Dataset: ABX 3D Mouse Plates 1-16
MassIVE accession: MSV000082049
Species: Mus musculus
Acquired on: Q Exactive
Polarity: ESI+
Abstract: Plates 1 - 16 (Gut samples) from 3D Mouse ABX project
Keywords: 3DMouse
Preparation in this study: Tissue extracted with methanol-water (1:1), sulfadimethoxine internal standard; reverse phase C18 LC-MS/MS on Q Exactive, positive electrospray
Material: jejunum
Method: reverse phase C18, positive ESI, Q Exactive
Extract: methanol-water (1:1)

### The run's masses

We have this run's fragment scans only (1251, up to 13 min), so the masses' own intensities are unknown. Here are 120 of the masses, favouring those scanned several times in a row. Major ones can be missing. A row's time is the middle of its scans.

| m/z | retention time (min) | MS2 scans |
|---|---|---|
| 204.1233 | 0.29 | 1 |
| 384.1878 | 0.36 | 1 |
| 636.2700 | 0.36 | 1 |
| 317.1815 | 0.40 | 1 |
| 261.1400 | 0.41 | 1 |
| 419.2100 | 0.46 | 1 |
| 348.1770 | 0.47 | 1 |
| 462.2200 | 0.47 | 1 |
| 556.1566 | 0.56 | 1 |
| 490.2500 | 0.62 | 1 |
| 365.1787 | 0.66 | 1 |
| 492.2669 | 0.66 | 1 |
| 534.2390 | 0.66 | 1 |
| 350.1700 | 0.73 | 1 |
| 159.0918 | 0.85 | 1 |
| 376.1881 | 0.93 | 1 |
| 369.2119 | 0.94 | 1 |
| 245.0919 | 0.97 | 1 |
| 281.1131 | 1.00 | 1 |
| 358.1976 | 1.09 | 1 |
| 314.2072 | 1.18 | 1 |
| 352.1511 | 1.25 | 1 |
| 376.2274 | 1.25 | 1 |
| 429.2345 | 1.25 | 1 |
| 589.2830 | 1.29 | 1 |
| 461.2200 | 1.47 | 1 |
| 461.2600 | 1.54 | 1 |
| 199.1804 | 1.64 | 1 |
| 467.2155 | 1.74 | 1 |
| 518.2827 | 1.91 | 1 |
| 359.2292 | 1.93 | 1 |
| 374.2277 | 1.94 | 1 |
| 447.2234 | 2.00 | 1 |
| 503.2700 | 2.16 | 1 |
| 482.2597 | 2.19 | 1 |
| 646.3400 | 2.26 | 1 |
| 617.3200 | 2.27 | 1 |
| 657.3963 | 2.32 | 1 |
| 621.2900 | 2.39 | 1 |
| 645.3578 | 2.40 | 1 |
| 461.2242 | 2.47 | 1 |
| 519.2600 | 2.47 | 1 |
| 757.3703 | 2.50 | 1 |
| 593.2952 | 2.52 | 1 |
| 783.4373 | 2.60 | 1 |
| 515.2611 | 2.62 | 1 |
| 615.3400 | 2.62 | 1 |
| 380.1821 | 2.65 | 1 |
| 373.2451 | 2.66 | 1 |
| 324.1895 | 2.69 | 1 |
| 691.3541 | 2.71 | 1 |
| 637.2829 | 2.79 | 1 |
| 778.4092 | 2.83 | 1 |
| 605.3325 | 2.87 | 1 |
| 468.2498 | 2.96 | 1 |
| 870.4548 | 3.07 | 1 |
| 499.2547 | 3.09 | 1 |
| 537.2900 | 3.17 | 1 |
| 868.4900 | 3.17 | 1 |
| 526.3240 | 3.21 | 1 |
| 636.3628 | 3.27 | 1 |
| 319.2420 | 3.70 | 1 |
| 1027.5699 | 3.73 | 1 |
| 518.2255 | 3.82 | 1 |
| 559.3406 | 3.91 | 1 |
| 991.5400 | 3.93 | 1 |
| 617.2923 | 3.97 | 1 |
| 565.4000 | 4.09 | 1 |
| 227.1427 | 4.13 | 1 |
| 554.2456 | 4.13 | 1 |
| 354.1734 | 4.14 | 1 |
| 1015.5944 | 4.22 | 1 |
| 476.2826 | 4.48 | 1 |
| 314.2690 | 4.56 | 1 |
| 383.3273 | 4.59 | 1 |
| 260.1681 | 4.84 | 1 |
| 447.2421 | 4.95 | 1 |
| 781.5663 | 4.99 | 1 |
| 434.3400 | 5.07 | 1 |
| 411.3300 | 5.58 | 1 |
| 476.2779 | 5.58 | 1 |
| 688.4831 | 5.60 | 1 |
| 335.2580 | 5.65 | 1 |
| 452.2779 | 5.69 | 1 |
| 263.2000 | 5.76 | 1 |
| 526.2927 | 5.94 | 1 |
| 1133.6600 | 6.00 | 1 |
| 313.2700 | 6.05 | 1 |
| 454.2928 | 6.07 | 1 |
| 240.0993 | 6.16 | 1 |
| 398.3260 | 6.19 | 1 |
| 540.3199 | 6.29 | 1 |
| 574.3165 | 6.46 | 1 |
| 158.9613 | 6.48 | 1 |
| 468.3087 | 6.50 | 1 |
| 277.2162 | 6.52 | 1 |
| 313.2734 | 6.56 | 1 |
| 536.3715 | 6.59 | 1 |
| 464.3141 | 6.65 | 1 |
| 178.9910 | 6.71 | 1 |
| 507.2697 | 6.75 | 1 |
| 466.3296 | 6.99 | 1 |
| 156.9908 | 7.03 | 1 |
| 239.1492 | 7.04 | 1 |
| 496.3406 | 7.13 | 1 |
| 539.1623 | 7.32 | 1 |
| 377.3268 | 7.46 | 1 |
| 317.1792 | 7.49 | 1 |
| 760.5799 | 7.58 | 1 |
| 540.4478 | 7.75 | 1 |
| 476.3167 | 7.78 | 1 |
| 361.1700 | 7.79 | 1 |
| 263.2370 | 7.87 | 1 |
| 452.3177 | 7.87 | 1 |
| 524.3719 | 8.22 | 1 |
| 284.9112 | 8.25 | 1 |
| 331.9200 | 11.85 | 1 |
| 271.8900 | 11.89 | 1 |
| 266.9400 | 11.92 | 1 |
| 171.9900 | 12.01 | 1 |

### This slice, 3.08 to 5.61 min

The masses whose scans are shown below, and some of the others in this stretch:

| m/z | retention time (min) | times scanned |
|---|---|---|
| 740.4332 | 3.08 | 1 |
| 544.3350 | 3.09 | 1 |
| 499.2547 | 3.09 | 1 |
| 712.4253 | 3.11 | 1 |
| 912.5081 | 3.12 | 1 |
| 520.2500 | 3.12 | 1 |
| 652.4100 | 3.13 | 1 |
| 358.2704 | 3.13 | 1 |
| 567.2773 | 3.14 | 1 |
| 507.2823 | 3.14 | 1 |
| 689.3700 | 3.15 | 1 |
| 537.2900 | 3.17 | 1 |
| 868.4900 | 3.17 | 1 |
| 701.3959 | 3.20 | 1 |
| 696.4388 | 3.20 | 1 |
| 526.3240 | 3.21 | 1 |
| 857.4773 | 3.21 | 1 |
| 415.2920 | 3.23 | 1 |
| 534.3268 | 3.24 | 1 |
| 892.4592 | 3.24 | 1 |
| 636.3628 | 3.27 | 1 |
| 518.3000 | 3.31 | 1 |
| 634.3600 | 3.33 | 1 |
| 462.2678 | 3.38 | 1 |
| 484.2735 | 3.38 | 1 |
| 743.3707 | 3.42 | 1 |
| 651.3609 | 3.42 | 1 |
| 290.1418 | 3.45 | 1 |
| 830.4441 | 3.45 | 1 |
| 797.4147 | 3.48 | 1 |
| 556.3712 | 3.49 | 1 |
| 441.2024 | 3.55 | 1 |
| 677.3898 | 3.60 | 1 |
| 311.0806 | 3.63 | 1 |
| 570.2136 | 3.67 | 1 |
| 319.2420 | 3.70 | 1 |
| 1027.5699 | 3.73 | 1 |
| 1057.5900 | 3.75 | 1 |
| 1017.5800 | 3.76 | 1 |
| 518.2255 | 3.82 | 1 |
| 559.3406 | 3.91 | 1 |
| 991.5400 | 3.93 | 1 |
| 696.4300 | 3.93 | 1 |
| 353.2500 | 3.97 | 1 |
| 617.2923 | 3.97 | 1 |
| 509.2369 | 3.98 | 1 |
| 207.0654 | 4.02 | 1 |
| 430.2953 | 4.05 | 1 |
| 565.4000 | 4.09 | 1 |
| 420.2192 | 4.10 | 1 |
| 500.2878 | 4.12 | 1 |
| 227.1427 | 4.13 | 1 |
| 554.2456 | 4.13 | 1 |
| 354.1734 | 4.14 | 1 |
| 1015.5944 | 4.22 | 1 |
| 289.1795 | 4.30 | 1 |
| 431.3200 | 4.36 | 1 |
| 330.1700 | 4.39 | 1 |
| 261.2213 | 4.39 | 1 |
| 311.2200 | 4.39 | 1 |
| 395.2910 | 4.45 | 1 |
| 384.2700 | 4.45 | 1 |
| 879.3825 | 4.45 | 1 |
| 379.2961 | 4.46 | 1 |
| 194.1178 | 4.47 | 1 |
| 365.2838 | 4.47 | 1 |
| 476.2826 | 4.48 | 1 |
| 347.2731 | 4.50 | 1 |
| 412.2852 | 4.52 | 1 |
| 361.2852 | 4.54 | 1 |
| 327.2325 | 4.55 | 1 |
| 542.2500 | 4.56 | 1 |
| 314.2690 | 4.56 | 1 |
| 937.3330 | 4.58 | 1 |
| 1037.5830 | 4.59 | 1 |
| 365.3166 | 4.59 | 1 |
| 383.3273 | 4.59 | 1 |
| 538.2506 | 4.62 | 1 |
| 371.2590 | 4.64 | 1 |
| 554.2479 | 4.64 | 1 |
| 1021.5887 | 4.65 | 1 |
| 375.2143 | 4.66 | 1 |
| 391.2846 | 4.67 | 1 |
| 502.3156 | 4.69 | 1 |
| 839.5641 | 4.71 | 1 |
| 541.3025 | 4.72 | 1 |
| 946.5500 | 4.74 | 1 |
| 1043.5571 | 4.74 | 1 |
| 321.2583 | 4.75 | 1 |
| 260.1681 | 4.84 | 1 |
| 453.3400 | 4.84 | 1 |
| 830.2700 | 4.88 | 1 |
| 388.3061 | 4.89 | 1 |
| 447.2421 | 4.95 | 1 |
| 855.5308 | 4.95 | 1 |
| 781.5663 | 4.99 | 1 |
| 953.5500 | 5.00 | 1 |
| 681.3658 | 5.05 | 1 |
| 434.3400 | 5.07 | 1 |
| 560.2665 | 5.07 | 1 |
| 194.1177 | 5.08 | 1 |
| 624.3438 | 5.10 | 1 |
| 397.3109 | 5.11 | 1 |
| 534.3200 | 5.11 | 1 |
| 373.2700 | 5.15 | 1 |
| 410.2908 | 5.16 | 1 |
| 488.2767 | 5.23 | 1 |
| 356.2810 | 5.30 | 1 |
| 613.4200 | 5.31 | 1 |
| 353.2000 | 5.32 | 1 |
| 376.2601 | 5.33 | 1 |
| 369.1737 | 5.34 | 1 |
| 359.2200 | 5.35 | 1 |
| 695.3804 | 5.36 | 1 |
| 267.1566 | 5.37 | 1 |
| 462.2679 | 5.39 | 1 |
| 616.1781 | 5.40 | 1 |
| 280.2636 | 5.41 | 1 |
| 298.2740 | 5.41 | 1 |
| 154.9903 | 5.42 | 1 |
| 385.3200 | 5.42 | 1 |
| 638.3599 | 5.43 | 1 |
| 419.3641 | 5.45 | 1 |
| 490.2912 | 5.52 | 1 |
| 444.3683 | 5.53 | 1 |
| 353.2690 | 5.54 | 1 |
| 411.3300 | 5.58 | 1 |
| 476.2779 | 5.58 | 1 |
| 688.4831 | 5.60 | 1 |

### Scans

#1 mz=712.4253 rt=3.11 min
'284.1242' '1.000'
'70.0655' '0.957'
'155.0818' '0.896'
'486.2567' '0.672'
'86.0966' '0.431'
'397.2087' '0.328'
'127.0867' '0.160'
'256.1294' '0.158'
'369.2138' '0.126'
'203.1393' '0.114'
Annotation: Likely formula C33H57N7O10 ([M+H]+, ion C33H58N7O10+). Confidence 0.86.
Assigned peaks:
- 486.2567 C21H36N5O8+
- 284.1242 C12H18N3O5+
- 256.1294 C11H18N3O4+
- 203.1393 C9H19N2O3+
- 155.0818 C7H11N2O2+
- 127.0867 C6H11N2O+
- 86.0966 C5H12N+
- 70.0655 C4H8N+

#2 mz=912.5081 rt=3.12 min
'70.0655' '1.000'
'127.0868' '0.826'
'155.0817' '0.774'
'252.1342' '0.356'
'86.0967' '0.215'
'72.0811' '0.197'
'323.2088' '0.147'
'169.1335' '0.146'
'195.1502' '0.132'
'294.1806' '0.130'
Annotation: By mass alone: 155.0817 C7H11N2O2+, 127.0868 C6H11N2O+, 86.0967 C5H12N+, 72.0811 C4H10N+, 70.0655 C4H8N+. Commonly read as 86.0967 (leucine or isoleucine immonium), 70.0655 (proline immonium), though other structures fit.

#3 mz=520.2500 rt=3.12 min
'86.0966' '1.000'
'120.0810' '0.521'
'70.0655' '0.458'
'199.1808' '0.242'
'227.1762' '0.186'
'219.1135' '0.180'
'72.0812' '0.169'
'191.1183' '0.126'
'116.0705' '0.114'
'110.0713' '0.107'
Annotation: By mass alone: 120.0810 C8H10N+, 116.0705 C5H10NO2+, 110.0713 C5H8N3+, 86.0966 C5H12N+, 72.0812 C4H10N+, 70.0655 C4H8N+. Commonly read as 120.0810 (phenylalanine immonium), 86.0966 (leucine or isoleucine immonium), 70.0655 (proline immonium), though other structures fit. Tentative formulas, best first: C22H38N3O11+ 0.40.

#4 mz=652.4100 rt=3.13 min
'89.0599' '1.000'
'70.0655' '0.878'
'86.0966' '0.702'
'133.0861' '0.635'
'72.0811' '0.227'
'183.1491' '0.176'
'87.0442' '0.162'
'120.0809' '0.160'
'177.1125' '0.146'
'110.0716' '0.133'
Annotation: Tentative composition C28H62NO15+. Another ion of the same compound would help confirm this. Confidence 0.69.
Assigned peaks:
- 177.1125 C8H17O4+
- 133.0861 C6H13O3+
- 89.0599 C4H9O2+
- 87.0442 C4H7O2+

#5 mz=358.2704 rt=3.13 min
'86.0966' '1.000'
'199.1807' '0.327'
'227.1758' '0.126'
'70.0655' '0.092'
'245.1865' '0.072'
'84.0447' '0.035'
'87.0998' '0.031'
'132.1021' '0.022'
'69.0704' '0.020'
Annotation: Likely formula C18H35N3O4 ([M+H]+, ion C18H36N3O4+). Confidence 0.99.
Assigned peaks:
- 245.1865 C12H25N2O3+
- 227.1758 C12H23N2O2+
- 199.1807 C11H23N2O+
- 86.0966 C5H12N+
- 70.0655 C4H8N+
Candidates for C18H35N3O4 [M+H]+, with the chance of each:
- Leu-leu-leu, CC(C)CC(N)C(=O)NC(CC(C)C)C(=O)NC(CC(C)C)C(=O)O: 0.15
- Ile-Ile-Ile, CCC(C)C(N)C(=O)NC(C(=O)NC(C(=O)O)C(C)CC)C(C)CC: 0.04
- none of these: 0.81

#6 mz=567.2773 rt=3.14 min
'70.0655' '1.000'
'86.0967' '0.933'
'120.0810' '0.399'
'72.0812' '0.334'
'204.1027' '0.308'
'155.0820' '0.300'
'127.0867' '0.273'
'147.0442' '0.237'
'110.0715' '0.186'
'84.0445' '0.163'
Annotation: Tentative composition C28H40N4NaO7+. Another ion of the same compound would help confirm this. Confidence 0.52.
Assigned peaks:
- 204.1027 C12H14NO2+
- 155.0820 C7H11N2O2+
- 147.0442 C9H7O2+
- 127.0867 C6H11N2O+
- 120.0810 C8H10N+
- 110.0715 C5H8N3+
- 86.0967 C5H12N+
- 84.0445 C4H6NO+
- 72.0812 C4H10N+
- 70.0655 C4H8N+

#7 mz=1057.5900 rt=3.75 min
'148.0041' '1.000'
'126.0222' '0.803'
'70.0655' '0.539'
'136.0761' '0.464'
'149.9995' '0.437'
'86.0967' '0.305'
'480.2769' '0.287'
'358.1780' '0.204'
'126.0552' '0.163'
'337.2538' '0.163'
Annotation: By mass alone: 136.0761 C8H10NO+, 126.0552 C6H8NO2+, 86.0967 C5H12N+, 70.0655 C4H8N+. Commonly read as 136.0761 (tyrosine immonium), 86.0967 (leucine or isoleucine immonium), 70.0655 (proline immonium), though other structures fit.

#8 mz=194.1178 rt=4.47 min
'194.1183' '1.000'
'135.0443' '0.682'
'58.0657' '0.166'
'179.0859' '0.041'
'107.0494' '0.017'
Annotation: Tentatively (4-carboxyphenyl)methyl-trimethylazanium, C[N+](C)(C)Cc1ccc(C(=O)O)cc1 (C11H16NO2, [M]+). Confidence 0.57.
Assigned peaks:
- 194.1183 precursor
- 135.0443 C8H7O2+
- 58.0657 C3H8N+
Candidates for C11H16NO2 [M]+, with the chance of each:
- (4-carboxyphenyl)methyl-trimethylazanium, C[N+](C)(C)Cc1ccc(C(=O)O)cc1: 0.57
- (3-carboxyphenyl)methyl-trimethylazanium, C[N+](C)(C)Cc1cccc(C(=O)O)c1: 0.06
- none of these: 0.37

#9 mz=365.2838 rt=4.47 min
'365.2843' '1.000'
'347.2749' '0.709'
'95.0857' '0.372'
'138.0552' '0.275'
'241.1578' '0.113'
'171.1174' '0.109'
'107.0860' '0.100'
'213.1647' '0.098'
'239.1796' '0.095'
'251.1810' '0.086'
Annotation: Tentative composition C26H37O+. Confidence 0.66.
Assigned peaks:
- 365.2843 precursor
- 347.2749 C26H35+
- 239.1796 C18H23+
- 213.1647 C16H21+
- 171.1174 C13H15+
- 107.0860 C8H11+
- 95.0857 C7H11+
Candidates, with the chance of each:
- C=C(C)C1CCC23CC=CC4C(C5(O)CCCC5)CCC42C=CC(C)=C3C1 as [M+H]+: 0.06
- CC(=O)CCCC(C)C1CCC2C3=CC=C4CC(O)CC(O)C4(C)C3CCC21C as [M+H-2H2O]+: 0.04
- none of these: 0.90

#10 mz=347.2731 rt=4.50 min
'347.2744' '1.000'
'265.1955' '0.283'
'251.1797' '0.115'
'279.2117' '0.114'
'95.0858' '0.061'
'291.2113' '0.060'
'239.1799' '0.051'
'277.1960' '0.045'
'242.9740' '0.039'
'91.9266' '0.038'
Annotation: Tentative composition C26H35+. A better scan would help confirm this. Confidence 0.76.
Assigned peaks:
- 347.2744 precursor
- 291.2113 C22H27+
- 279.2117 C21H27+
- 277.1960 C21H25+
- 265.1955 C20H25+
- 251.1797 C19H23+
- 239.1799 C18H23+
- 95.0858 C7H11+

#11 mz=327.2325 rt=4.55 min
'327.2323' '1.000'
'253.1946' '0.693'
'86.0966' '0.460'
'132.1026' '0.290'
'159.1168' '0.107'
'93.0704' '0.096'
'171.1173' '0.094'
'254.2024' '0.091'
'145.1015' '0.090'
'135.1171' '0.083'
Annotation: By mass alone: 171.1173 C13H15+, 159.1168 C12H15+, 145.1015 C11H13+, 135.1171 C10H15+, 93.0704 C7H9+, 86.0966 C5H12N+. Commonly read as 86.0966 (leucine or isoleucine immonium), though other structures fit.

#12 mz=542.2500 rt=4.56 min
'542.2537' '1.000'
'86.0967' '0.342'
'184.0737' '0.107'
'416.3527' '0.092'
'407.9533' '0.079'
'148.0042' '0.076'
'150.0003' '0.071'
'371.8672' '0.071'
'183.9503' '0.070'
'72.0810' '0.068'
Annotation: By mass alone: 86.0967 C5H12N+, 72.0810 C4H10N+.

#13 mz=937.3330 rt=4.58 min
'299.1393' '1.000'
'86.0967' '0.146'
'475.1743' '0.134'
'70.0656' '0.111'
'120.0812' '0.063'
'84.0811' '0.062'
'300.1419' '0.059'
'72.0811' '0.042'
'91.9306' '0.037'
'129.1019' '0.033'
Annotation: Likely formula C45H52N4O18 ([M+H]+, ion C45H53N4O18+). Confidence 0.89.
Assigned peaks:
- 299.1393 C17H19N2O3+
- 120.0812 C8H10N+
- 86.0967 C5H12N+
- 84.0811 C5H10N+
- 72.0811 C4H10N+
- 70.0656 C4H8N+
Candidates for C45H52N4O18 [M+H]+, with the chance of each:
- Bilirubin diglucuronide, C=CC1=C(C)C(=Cc2[nH]c(Cc3[nH]c(C=C4NC(=O)C(C)=C4C=C)c(C)c3CCC(=O)OC3OC(C(=O)O)C(O)C(O)C3O)c(CCC(=O)OC3OC(C(=O)O)C(O)C(O)C3O)c2C)NC1=O: 0.27
- none of these: 0.73

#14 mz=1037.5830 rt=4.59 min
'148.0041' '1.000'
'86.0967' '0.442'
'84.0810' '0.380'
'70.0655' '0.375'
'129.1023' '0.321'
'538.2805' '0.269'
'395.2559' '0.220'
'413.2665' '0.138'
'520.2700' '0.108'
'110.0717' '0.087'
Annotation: By mass alone: 129.1023 C6H13N2O+, 110.0717 C5H8N3+, 86.0967 C5H12N+, 84.0810 C5H10N+, 70.0655 C4H8N+. Commonly read as 86.0967 (leucine or isoleucine immonium), 84.0810 (lysine or pipecolate immonium), 70.0655 (proline immonium), though other structures fit.

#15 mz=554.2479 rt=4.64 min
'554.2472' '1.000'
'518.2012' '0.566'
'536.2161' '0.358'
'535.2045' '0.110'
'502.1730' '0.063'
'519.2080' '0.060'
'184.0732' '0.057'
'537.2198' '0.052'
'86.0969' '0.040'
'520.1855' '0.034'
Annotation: By mass alone: 86.0969 C5H12N+. Tentative formulas, best first: C27H37N3NaO8+ 0.27.

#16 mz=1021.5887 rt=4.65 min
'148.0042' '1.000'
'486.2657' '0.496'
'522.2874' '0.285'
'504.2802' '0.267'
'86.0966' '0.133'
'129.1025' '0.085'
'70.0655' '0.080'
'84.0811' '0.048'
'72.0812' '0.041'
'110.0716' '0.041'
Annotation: Tentative composition C52H90N2NaO12S2+. A better scan would help confirm this. Confidence 0.83.
Assigned peaks:
- 129.1025 C6H13N2O+
- 86.0966 C5H12N+
- 84.0811 C5H10N+
- 72.0812 C4H10N+
- 70.0655 C4H8N+

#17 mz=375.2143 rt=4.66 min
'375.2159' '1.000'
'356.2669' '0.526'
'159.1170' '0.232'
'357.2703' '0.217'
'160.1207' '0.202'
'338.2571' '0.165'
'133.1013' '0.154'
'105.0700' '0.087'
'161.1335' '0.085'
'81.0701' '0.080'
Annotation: Likely formula C20H32O5 ([M+Na]+, ion C20H32NaO5+).

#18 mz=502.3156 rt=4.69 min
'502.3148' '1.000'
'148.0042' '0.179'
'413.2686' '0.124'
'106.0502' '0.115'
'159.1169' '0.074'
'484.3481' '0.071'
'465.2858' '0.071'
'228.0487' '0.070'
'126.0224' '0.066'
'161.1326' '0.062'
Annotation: Tentative composition C27H45NNaO6+. A better scan would help confirm this. Confidence 0.82.
Assigned peaks:
- 502.3148 precursor
- 228.0487 C7H11NNaO6+
- 161.1326 C12H17+
- 159.1169 C12H15+
- 106.0502 C3H8NO3+
Candidates for C27H45NO6 [M+Na]+, with the chance of each:
- CCNC(=O)OC1CCC2(C)C(C1)CC(O)C1C2CC(O)C2(C)C(C(C)CCC(=O)O)CCC12: 0.05
- Ala-CA, CC(NC(=O)CCC(C)C1CCC2C3C(O)CC4CC(O)CCC4(C)C3CC(O)C12C)C(=O)O: 0.05
- CNCC(=O)OC1CCC2(C)C(C1)CC(O)C1C2CC(O)C2(C)C(C(C)CCC(=O)O)CCC12: 0.04
- CC(CCC(=O)NCCC(=O)O)C1CCC2C3C(O)CC4CC(O)CCC4(C)C3CC(O)C12C: 0.03
- none of these: 0.83

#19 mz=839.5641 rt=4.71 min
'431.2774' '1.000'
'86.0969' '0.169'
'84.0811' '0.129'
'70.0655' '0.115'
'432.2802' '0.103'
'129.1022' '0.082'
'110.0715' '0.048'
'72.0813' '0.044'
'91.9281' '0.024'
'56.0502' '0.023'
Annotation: By mass alone: 129.1022 C6H13N2O+, 86.0969 C5H12N+, 84.0811 C5H10N+, 70.0655 C4H8N+. Commonly read as 86.0969 (leucine or isoleucine immonium), though other structures fit.

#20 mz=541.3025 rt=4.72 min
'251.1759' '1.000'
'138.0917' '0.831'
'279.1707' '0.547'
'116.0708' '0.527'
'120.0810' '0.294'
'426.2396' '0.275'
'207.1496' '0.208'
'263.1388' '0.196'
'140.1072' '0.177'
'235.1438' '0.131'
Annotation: Likely formula C29H40N4O6 ([M+H]+, ion C29H41N4O6+). Confidence 0.74.
Assigned peaks:
- 426.2396 C24H32N3O4+
- 279.1707 C15H23N2O3+
- 263.1388 C14H19N2O3+
- 251.1759 C14H23N2O2+
- 235.1438 C13H19N2O2+
- 207.1496 C12H19N2O+
- 140.1072 C8H14NO+
- 138.0917 C8H12NO+
- 120.0810 C8H10N+
- 116.0708 C5H10NO2+

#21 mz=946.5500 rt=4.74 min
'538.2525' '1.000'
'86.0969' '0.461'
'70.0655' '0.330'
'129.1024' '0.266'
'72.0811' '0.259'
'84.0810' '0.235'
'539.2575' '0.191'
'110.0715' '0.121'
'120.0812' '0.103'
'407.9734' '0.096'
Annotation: By mass alone: 129.1024 C6H13N2O+, 120.0812 C8H10N+, 110.0715 C5H8N3+, 86.0969 C5H12N+, 84.0810 C5H10N+, 72.0811 C4H10N+, 70.0655 C4H8N+. Commonly read as 86.0969 (leucine or isoleucine immonium), 84.0810 (lysine or pipecolate immonium), 70.0655 (proline immonium), though other structures fit.

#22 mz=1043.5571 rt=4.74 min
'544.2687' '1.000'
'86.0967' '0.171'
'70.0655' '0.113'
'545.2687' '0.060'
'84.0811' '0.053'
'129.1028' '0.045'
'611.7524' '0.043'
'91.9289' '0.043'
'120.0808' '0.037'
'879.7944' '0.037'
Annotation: By mass alone: 86.0967 C5H12N+, 84.0811 C5H10N+, 70.0655 C4H8N+. Commonly read as 86.0967 (leucine or isoleucine immonium), though other structures fit.

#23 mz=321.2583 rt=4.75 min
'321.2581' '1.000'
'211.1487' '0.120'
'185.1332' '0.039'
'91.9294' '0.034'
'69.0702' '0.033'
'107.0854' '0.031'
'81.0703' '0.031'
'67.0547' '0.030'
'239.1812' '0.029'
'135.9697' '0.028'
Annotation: Tentative composition C24H33+. A better scan would help confirm this. Confidence 0.81.
Assigned peaks:
- 321.2581 precursor
- 211.1487 C16H19+
- 185.1332 C14H17+
- 107.0854 C8H11+
- 81.0703 C6H9+
- 69.0702 C5H9+
- 67.0547 C5H7+

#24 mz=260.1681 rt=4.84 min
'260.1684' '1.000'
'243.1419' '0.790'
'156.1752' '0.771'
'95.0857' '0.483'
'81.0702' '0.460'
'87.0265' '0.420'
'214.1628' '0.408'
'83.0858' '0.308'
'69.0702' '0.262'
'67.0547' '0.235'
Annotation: Tentatively 2-nonyl-1,3-thiazolidine-4-carboxylic acid, CCCCCCCCCC1NC(C(=O)O)CS1 (C13H25NO2S, [M+H]+). Confidence 0.58.
Assigned peaks:
- 260.1684 precursor
- 243.1419 C13H23O2S+
- 214.1628 C12H24NS+
- 156.1752 C10H22N+
- 95.0857 C7H11+
- 87.0265 C4H7S+
- 83.0858 C6H11+
- 81.0702 C6H9+
- 69.0702 C5H9+
- 67.0547 C5H7+
Candidates for C13H25NO2S [M+H]+, with the chance of each:
- 2-nonyl-1,3-thiazolidine-4-carboxylic acid, CCCCCCCCCC1NC(C(=O)O)CS1: 0.58
- none of these: 0.42

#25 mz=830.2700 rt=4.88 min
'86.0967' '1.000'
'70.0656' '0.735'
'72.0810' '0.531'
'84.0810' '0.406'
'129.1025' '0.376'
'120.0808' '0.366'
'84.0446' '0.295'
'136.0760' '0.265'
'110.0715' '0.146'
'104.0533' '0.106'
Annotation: By mass alone: 136.0760 C8H10NO+, 129.1025 C6H13N2O+, 120.0808 C8H10N+, 110.0715 C5H8N3+, 86.0967 C5H12N+, 84.0810 C5H10N+, 84.0446 C4H6NO+, 72.0810 C4H10N+, 70.0656 C4H8N+. Commonly read as 136.0760 (tyrosine immonium), 120.0808 (phenylalanine immonium), 86.0967 (leucine or isoleucine immonium), though other structures fit.

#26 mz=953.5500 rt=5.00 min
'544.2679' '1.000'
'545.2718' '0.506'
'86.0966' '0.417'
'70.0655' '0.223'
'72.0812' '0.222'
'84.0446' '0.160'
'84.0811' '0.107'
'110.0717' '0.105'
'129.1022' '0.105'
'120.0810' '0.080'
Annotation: By mass alone: 129.1022 C6H13N2O+, 120.0810 C8H10N+, 110.0717 C5H8N3+, 86.0966 C5H12N+, 84.0811 C5H10N+, 84.0446 C4H6NO+, 72.0812 C4H10N+, 70.0655 C4H8N+. Commonly read as 86.0966 (leucine or isoleucine immonium), 84.0446 (glutamate or glutamine fragment), 70.0655 (proline immonium), though other structures fit.

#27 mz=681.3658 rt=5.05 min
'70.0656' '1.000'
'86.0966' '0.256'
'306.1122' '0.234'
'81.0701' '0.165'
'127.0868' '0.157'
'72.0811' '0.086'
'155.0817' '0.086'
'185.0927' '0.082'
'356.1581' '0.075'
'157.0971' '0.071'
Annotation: By mass alone: 155.0817 C7H11N2O2+, 127.0868 C6H11N2O+, 86.0966 C5H12N+, 81.0701 C6H9+, 72.0811 C4H10N+, 70.0656 C4H8N+. Commonly read as 86.0966 (leucine or isoleucine immonium), 70.0656 (proline immonium), though other structures fit.

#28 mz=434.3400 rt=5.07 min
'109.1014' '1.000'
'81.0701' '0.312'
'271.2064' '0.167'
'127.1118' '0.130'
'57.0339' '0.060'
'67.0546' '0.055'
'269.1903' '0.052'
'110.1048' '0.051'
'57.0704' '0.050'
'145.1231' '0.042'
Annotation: By mass alone: 127.1118 C8H15O+, 109.1014 C8H13+, 81.0701 C6H9+, 67.0546 C5H7+, 57.0704 C4H9+, 57.0339 C3H5O+. Tentative formulas, best first: C23H49NO4P+ 0.17.

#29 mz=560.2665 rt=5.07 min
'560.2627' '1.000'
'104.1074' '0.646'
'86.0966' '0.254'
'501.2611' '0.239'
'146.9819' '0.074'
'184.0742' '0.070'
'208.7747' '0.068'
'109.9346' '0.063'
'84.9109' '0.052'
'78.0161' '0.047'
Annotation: By mass alone: 104.1074 C5H14NO+, 86.0966 C5H12N+. Commonly read as 104.1074 (choline), though other structures fit.

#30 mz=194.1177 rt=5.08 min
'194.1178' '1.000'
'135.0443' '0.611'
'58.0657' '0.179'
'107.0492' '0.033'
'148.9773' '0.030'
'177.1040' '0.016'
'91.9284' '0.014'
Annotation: Composition C11H16NO2+; not identified further. A better scan would help confirm this. Confidence 0.98.
Assigned peaks:
- 194.1178 precursor
- 135.0443 C8H7O2+
- 107.0492 C7H7O+
- 58.0657 C3H8N+

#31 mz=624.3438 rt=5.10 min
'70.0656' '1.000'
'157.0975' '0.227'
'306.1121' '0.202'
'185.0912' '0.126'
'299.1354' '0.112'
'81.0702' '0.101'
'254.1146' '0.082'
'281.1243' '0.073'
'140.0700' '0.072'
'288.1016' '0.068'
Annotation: By mass alone: 157.0975 C7H13N2O2+, 81.0702 C6H9+, 70.0656 C4H8N+. Commonly read as 70.0656 (proline immonium), though other structures fit.

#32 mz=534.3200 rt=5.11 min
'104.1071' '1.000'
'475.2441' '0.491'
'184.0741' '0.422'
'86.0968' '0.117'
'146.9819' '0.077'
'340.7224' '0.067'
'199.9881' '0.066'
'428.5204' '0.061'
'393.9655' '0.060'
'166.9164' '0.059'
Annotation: A weak lead: LPC 16:0;O, C24H50NO8P, [M+Na]+. Confidence 0.95.
Assigned peaks:
- 475.2441 C21H41NaO8P+
- 146.9819 C2H5NaO4P+
- 104.1071 C5H14NO+
- 86.0968 C5H12N+

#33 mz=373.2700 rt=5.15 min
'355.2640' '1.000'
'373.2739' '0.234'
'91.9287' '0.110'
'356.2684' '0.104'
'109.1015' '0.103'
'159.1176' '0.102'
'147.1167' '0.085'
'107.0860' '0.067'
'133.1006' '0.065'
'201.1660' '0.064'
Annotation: By mass alone: 159.1176 C12H15+, 147.1167 C11H15+, 109.1015 C8H13+, 107.0860 C8H11+.

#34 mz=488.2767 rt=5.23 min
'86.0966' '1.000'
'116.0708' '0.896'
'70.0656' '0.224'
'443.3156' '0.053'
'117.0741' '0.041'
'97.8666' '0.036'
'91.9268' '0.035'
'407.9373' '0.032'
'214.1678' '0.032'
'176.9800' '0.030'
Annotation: Likely formula C26H37N3O6 ([M+H]+, ion C26H38N3O6+). Confidence 0.80.
Assigned peaks:
- 116.0708 C5H10NO2+
- 86.0966 C5H12N+
- 70.0656 C4H8N+
Candidates for C26H37N3O6 [M+H]+, with the chance of each:
- CCC(C)C(NC(=O)C(=O)Cc1ccccc1)C(=O)NC(C(=O)N1CCCC1C(=O)O)C(C)CC (in silico): 0.09
- CCC(C)C(NC(=O)C(CC(C)C)NC(=O)C(=O)Cc1ccccc1)C(=O)N1CCCC1C(=O)O (in silico): 0.03
- none of these: 0.88

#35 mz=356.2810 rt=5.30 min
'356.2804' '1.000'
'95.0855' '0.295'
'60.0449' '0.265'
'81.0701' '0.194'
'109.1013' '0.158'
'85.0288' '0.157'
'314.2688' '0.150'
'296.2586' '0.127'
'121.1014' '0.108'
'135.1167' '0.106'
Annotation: Likely formula C20H37NO4 ([M+H]+, ion C20H38NO4+). Confidence 0.75.
Assigned peaks:
- 356.2804 precursor
- 314.2688 C18H36NO3+
- 296.2586 C18H34NO2+
- 135.1167 C10H15+
- 121.1014 C9H13+
- 109.1013 C8H13+
- 95.0855 C7H11+
- 85.0288 C4H5O2+
- 81.0701 C6H9+
- 60.0449 C2H6NO+

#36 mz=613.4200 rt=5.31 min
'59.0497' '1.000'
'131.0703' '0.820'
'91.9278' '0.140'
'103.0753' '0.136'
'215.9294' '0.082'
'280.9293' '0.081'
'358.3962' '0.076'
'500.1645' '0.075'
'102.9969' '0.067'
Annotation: By mass alone: 131.0703 C6H11O3+, 103.0753 C5H11O2+, 59.0497 C3H7O+.

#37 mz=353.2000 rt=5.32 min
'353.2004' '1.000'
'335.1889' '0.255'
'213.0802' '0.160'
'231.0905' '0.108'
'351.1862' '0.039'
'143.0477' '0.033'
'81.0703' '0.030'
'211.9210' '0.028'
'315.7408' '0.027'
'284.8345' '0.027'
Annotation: Likely metal adduct ion. Confidence 0.64.

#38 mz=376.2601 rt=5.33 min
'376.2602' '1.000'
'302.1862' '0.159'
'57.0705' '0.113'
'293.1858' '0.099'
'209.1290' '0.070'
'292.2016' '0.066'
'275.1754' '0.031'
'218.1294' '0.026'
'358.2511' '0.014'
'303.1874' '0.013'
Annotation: [M+H]+ of C21H33N3O3, probably CC(C)(C)C(=O)Nc1cc(NC(=O)C(C)(C)C)cc(NC(=O)C(C)(C)C)c1. Confidence 0.76. Likely class: Benzene and substituted derivatives.
Assigned peaks:
- 376.2602 precursor
- 302.1862 C17H24N3O2+
- 293.1858 C16H25N2O3+
- 292.2016 C16H26N3O2+
- 275.1754 C16H23N2O2+
- 218.1294 C12H16N3O+
- 209.1290 C11H17N2O2+
- 57.0705 C4H9+
Candidates for C21H33N3O3 [M+H]+, with the chance of each:
- CC(C)(C)C(=O)Nc1cc(NC(=O)C(C)(C)C)cc(NC(=O)C(C)(C)C)c1: 0.76
- none of these: 0.24

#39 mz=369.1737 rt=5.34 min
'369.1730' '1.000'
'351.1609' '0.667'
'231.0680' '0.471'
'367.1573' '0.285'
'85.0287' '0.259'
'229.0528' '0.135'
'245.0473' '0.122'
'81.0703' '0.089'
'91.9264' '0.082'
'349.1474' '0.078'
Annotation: Likely iron adduct ion: FeC18H33O4+. Confidence 0.64.

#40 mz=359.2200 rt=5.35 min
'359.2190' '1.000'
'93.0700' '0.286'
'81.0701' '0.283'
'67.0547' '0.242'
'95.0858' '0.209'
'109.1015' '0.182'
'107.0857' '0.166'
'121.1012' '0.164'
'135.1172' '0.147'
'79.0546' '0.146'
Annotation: Likely formula C20H32O4 ([M+Na]+, ion C20H32NaO4+). Confidence 0.86.
Assigned peaks:
- 359.2190 precursor
- 135.1172 C10H15+
- 121.1012 C9H13+
- 109.1015 C8H13+
- 107.0857 C8H11+
- 95.0858 C7H11+
- 93.0700 C7H9+
- 81.0701 C6H9+
- 79.0546 C6H7+
- 67.0547 C5H7+
Candidates for C20H32O4 [M+Na]+, with the chance of each:
- CC(=O)OCCC1C(COC(C)=O)=CCC2C(C)(C)CCCC12C: 0.07
- CC(=O)OCCC=C(CCC=C(C)CCC=C(C)C)COC(C)=O: 0.05
- none of these: 0.88

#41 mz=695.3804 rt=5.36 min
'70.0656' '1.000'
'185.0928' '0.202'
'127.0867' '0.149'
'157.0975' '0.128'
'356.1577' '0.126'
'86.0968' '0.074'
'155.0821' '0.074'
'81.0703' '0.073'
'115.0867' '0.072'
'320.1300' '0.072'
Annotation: By mass alone: 157.0975 C7H13N2O2+, 155.0821 C7H11N2O2+, 127.0867 C6H11N2O+, 115.0867 C5H11N2O+, 86.0968 C5H12N+, 81.0703 C6H9+, 70.0656 C4H8N+. Commonly read as 70.0656 (proline immonium), though other structures fit.

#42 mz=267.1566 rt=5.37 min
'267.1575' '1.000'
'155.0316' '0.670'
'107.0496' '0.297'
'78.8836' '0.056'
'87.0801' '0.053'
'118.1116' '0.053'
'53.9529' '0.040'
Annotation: Tentative composition C13H24NaO4+. Confidence 0.76.
Assigned peaks:
- 267.1575 precursor
- 155.0316 C5H8NaO4+
- 107.0496 C7H7O+
- 87.0801 C5H11O+
Candidates for C13H24O4 [M+Na]+, with the chance of each:
- octan-2-yl 2-acetyloxypropanoate, CCCCCCC(C)OC(=O)C(C)OC(C)=O: 0.11
- octyl 2-acetyloxypropanoate, CCCCCCCCOC(=O)C(C)OC(C)=O: 0.03
- none of these: 0.86

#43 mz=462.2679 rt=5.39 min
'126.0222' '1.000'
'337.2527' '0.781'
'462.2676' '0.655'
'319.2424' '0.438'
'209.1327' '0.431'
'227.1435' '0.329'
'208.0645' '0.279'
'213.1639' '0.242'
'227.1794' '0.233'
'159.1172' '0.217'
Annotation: Tentative composition C26H40NO4S+. Confidence 0.64.
Assigned peaks:
- 462.2676 precursor
- 337.2527 C24H33O+
- 319.2424 C24H31+
- 227.1794 C17H23+
- 227.1435 C16H19O+
- 213.1639 C16H21+
- 209.1327 C16H17+
- 208.0645 C7H14NO4S+
- 159.1172 C12H15+
- 126.0222 C2H8NO3S+

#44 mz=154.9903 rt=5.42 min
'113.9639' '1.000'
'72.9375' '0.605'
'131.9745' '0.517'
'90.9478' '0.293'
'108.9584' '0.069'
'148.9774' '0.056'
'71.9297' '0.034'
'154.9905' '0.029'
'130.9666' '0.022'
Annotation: Likely inorganic or metal-containing ion. Confidence 0.80.

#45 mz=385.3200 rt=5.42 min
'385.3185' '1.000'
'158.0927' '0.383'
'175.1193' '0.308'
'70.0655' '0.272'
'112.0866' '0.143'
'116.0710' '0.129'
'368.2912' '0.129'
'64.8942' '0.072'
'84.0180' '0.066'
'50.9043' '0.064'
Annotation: [M+H]+ of C20H40N4O3; a weak lead is C14:0 N-Acyl Arginine, CCCCCCCCCCCCCC(=O)NC(CCCN=C(N)N)C(=O)O or something close to it. Confidence 0.55.
Assigned peaks:
- 385.3185 precursor
- 368.2912 C20H38N3O3+
- 175.1193 C6H15N4O2+
- 158.0927 C6H12N3O2+
- 116.0710 C5H10NO2+
- 112.0866 C5H10N3+
- 70.0655 C4H8N+

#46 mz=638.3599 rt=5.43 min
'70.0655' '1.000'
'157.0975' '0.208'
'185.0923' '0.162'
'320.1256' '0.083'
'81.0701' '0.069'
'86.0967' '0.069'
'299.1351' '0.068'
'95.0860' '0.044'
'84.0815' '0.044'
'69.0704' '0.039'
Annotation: By mass alone: 157.0975 C7H13N2O2+, 86.0967 C5H12N+, 81.0701 C6H9+, 70.0655 C4H8N+. Commonly read as 70.0655 (proline immonium), though other structures fit. Tentative formulas, best first: C39H48N3O5+ 0.09.

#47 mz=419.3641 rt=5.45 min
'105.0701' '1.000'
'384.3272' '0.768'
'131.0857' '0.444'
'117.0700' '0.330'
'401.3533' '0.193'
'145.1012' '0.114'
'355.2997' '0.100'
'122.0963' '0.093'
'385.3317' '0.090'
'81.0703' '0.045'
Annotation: Likely formula C26H46N2O2 ([M+H]+, ion C26H47N2O2+). Confidence 0.85.
Assigned peaks:
- 401.3533 C26H45N2O+
- 384.3272 C26H42NO+
- 355.2997 C25H39O+
- 145.1012 C11H13+
- 131.0857 C10H11+
- 122.0963 C8H12N+
- 117.0700 C9H9+
- 105.0701 C8H9+
- 81.0703 C6H9+

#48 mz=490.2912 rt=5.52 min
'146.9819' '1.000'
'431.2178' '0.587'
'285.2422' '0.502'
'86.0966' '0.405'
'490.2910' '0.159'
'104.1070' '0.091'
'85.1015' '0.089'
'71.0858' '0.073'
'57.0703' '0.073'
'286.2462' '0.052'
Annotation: A weak lead: LPC 14:0, C22H46NO7P, [M+Na]+. Confidence 0.67.
Assigned peaks:
- 490.2910 precursor
- 431.2178 C19H37NaO7P+
- 285.2422 C17H33O3+
- 146.9819 C2H5NaO4P+
- 104.1070 C5H14NO+
- 86.0966 C5H12N+
- 85.1015 C6H13+
- 71.0858 C5H11+
- 57.0703 C4H9+

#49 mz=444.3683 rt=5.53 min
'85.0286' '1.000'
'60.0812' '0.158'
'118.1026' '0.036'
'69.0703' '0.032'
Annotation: A weak lead: CAR 18:0;O, C25H49NO5, [M+H]+. Confidence 0.68.
Assigned peaks:
- 85.0286 C4H5O2+
- 60.0812 C3H10N+

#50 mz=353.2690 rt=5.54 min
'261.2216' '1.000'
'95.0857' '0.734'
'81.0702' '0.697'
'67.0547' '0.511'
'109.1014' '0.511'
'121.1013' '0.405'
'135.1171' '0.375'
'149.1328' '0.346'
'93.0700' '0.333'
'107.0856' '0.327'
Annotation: A weak lead: MG 18:3, C21H36O4, [M+H]+. Confidence 0.57.
Assigned peaks:
- 261.2216 C18H29O+
- 149.1328 C11H17+
- 135.1171 C10H15+
- 121.1013 C9H13+
- 109.1014 C8H13+
- 107.0856 C8H11+
- 95.0857 C7H11+
- 93.0700 C7H9+
- 81.0702 C6H9+
- 67.0547 C5H7+

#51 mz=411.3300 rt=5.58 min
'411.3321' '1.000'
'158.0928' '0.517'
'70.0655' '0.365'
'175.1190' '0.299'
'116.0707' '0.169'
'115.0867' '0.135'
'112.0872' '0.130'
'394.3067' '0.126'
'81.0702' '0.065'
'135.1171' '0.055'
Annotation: By mass alone: 158.0928 C6H12N3O2+, 135.1171 C10H15+, 116.0707 C5H10NO2+, 115.0867 C5H11N2O+, 112.0872 C5H10N3+, 81.0702 C6H9+, 70.0655 C4H8N+. Commonly read as 70.0655 (proline immonium), though other structures fit.

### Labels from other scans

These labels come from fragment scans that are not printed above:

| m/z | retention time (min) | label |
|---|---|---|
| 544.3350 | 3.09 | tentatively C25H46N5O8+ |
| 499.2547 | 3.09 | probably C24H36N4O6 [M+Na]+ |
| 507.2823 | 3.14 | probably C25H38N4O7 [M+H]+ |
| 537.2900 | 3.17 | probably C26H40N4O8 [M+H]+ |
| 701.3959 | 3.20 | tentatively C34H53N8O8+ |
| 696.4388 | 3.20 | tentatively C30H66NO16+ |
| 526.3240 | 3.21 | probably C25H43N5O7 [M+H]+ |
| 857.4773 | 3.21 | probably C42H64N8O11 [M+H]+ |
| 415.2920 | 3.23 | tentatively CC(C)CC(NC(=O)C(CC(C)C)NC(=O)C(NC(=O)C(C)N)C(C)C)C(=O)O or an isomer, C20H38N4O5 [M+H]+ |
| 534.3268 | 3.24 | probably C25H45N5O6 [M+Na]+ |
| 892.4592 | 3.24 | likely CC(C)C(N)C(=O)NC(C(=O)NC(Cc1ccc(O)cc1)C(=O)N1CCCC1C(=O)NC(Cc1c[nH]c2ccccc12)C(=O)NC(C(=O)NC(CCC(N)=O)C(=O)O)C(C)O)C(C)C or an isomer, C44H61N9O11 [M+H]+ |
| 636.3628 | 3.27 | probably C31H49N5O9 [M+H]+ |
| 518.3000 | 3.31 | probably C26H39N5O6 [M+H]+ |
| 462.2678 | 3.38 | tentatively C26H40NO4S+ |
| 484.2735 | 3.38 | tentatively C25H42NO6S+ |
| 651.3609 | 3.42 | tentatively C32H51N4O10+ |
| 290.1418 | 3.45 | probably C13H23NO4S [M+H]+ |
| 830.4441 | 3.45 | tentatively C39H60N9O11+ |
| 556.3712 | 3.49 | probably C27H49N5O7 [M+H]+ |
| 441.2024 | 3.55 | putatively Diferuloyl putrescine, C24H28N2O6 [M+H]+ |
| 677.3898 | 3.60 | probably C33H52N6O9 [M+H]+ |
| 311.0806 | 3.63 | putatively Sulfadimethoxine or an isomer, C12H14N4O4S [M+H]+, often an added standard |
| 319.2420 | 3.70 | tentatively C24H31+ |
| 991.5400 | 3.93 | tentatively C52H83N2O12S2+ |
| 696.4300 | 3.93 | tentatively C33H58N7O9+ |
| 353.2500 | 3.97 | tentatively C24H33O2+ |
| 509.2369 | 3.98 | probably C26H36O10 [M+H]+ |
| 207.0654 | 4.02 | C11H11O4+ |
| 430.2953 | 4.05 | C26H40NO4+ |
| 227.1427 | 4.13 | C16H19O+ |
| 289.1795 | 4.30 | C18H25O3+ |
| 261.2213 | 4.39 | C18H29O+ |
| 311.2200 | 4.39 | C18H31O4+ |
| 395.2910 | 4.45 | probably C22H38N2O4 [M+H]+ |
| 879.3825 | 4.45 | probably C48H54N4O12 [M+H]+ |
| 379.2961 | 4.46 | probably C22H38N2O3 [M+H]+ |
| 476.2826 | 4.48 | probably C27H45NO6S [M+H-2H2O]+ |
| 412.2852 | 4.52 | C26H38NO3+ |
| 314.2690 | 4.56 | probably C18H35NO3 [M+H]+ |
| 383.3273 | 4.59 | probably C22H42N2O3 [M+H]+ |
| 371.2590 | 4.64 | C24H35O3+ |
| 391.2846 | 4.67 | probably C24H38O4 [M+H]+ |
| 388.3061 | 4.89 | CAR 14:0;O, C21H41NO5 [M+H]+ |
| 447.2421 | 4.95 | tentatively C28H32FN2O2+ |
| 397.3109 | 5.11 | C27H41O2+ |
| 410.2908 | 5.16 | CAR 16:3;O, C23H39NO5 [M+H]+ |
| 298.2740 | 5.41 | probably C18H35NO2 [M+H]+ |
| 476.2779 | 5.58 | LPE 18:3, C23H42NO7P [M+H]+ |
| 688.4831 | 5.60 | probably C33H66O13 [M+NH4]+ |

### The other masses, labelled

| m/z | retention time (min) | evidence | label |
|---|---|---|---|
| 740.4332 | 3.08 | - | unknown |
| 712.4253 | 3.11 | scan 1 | probably C33H57N7O10 [M+H]+ |
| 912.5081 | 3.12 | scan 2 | unknown |
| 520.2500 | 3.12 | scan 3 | unknown |
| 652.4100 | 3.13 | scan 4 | tentatively C28H62NO15+ |
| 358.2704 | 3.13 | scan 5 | probably C18H35N3O4 [M+H]+ |
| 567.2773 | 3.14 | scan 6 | tentatively C28H40N4NaO7+ |
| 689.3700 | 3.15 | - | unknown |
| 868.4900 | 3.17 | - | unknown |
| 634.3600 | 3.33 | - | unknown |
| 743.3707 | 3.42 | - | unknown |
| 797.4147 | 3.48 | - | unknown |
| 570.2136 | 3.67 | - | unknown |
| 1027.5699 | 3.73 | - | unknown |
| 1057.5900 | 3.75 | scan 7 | unknown |
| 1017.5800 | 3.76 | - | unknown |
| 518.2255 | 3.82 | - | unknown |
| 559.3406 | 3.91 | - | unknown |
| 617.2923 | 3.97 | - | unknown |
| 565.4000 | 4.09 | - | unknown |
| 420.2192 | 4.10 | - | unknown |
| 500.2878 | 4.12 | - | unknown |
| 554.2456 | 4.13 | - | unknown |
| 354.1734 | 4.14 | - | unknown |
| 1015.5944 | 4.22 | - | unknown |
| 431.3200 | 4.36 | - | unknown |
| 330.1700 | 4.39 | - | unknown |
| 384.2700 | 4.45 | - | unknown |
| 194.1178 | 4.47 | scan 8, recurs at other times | tentatively (4-carboxyphenyl)methyl-trimethylazanium, C11H16NO2 [M]+, usually a lab contaminant (perhaps background, or a peak's tail) |
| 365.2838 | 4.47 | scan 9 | tentatively C26H37O+ |
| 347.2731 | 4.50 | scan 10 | tentatively C26H35+ |
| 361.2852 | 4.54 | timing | probably [M+H-H2O]+ of the molecule that gives 379.2961 (C22H38N2O3) |
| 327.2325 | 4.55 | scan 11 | unknown |
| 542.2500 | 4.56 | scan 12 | unknown |
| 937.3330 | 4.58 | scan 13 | probably C45H52N4O18 [M+H]+ |
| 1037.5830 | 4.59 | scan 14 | unknown |
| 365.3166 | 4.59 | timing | probably [M+H-H2O]+ of the molecule that gives 383.3273 (C22H42N2O3) |
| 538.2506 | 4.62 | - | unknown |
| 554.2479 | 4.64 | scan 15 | unknown |
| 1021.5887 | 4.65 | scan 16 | tentatively C52H90N2NaO12S2+ |
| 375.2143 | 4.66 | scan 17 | probably C20H32O5 [M+Na]+ |
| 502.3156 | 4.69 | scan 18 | tentatively C27H45NNaO6+ |
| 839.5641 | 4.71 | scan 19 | unknown |
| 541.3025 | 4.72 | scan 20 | probably C29H40N4O6 [M+H]+ |
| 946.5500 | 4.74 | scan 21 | unknown |
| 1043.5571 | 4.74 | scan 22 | unknown |
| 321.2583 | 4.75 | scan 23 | tentatively C24H33+ |
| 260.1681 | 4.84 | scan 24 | tentatively 2-nonyl-1,3-thiazolidine-4-carboxylic acid, C13H25NO2S [M+H]+ |
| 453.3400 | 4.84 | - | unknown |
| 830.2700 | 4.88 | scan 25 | unknown |
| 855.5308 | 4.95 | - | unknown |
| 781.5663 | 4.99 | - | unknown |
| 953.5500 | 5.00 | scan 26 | unknown |
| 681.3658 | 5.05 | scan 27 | unknown |
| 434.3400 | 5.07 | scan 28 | unknown |
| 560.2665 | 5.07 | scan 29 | unknown |
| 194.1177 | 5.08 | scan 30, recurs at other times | probably C11H16NO2+ (perhaps background, or a peak's tail) |
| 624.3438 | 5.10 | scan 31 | unknown |
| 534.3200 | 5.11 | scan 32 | tentatively LPC 16:0;O, C24H50NO8P [M+Na]+ |
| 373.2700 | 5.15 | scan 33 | unknown |
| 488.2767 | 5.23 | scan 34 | probably C26H37N3O6 [M+H]+ |
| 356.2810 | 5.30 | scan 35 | probably C20H37NO4 [M+H]+ |
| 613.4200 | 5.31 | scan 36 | unknown |
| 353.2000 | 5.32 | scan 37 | probably a metal adduct ion |
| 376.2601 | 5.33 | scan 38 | likely CC(C)(C)C(=O)Nc1cc(NC(=O)C(C)(C)C)cc(NC(=O)C(C)(C)C)c1, C21H33N3O3 [M+H]+, usually a lab contaminant |
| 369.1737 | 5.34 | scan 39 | probably an iron adduct ion |
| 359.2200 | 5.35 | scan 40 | probably C20H32O4 [M+Na]+ |
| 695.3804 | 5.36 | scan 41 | unknown |
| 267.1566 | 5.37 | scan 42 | tentatively C13H24NaO4+ |
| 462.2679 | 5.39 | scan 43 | tentatively C26H40NO4S+ |
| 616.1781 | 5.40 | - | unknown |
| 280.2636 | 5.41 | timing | probably [M+H-H2O]+ of the molecule that gives 298.2740 (C18H35NO2) |
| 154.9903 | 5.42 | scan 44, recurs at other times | probably an inorganic or metal-containing ion (perhaps background, or a peak's tail) |
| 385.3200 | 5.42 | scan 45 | tentatively C14:0 N-Acyl Arginine or an isomer, C20H40N4O3 [M+H]+ |
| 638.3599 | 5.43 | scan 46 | unknown |
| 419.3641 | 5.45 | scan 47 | probably C26H46N2O2 [M+H]+ |
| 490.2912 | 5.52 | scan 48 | tentatively LPC 14:0, C22H46NO7P [M+Na]+ |
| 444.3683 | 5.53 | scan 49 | tentatively CAR 18:0;O, C25H49NO5 [M+H]+ |
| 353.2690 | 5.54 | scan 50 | tentatively MG 18:3, C21H36O4 [M+H]+ |
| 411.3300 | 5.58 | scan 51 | unknown |

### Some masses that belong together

- At 4.46 min, 2 masses probably come from one molecule, C22H38N2O3: 379.2961 [M+H]+ and 361.2852 [M+H-H2O]+.
- At 4.59 min, 2 masses probably come from one molecule, C22H42N2O3: 383.3273 [M+H]+ and 365.3166 [M+H-H2O]+.
- At 5.41 min, 2 masses probably come from one molecule, C18H35NO2: 298.2740 [M+H]+ and 280.2636 [M+H-H2O]+.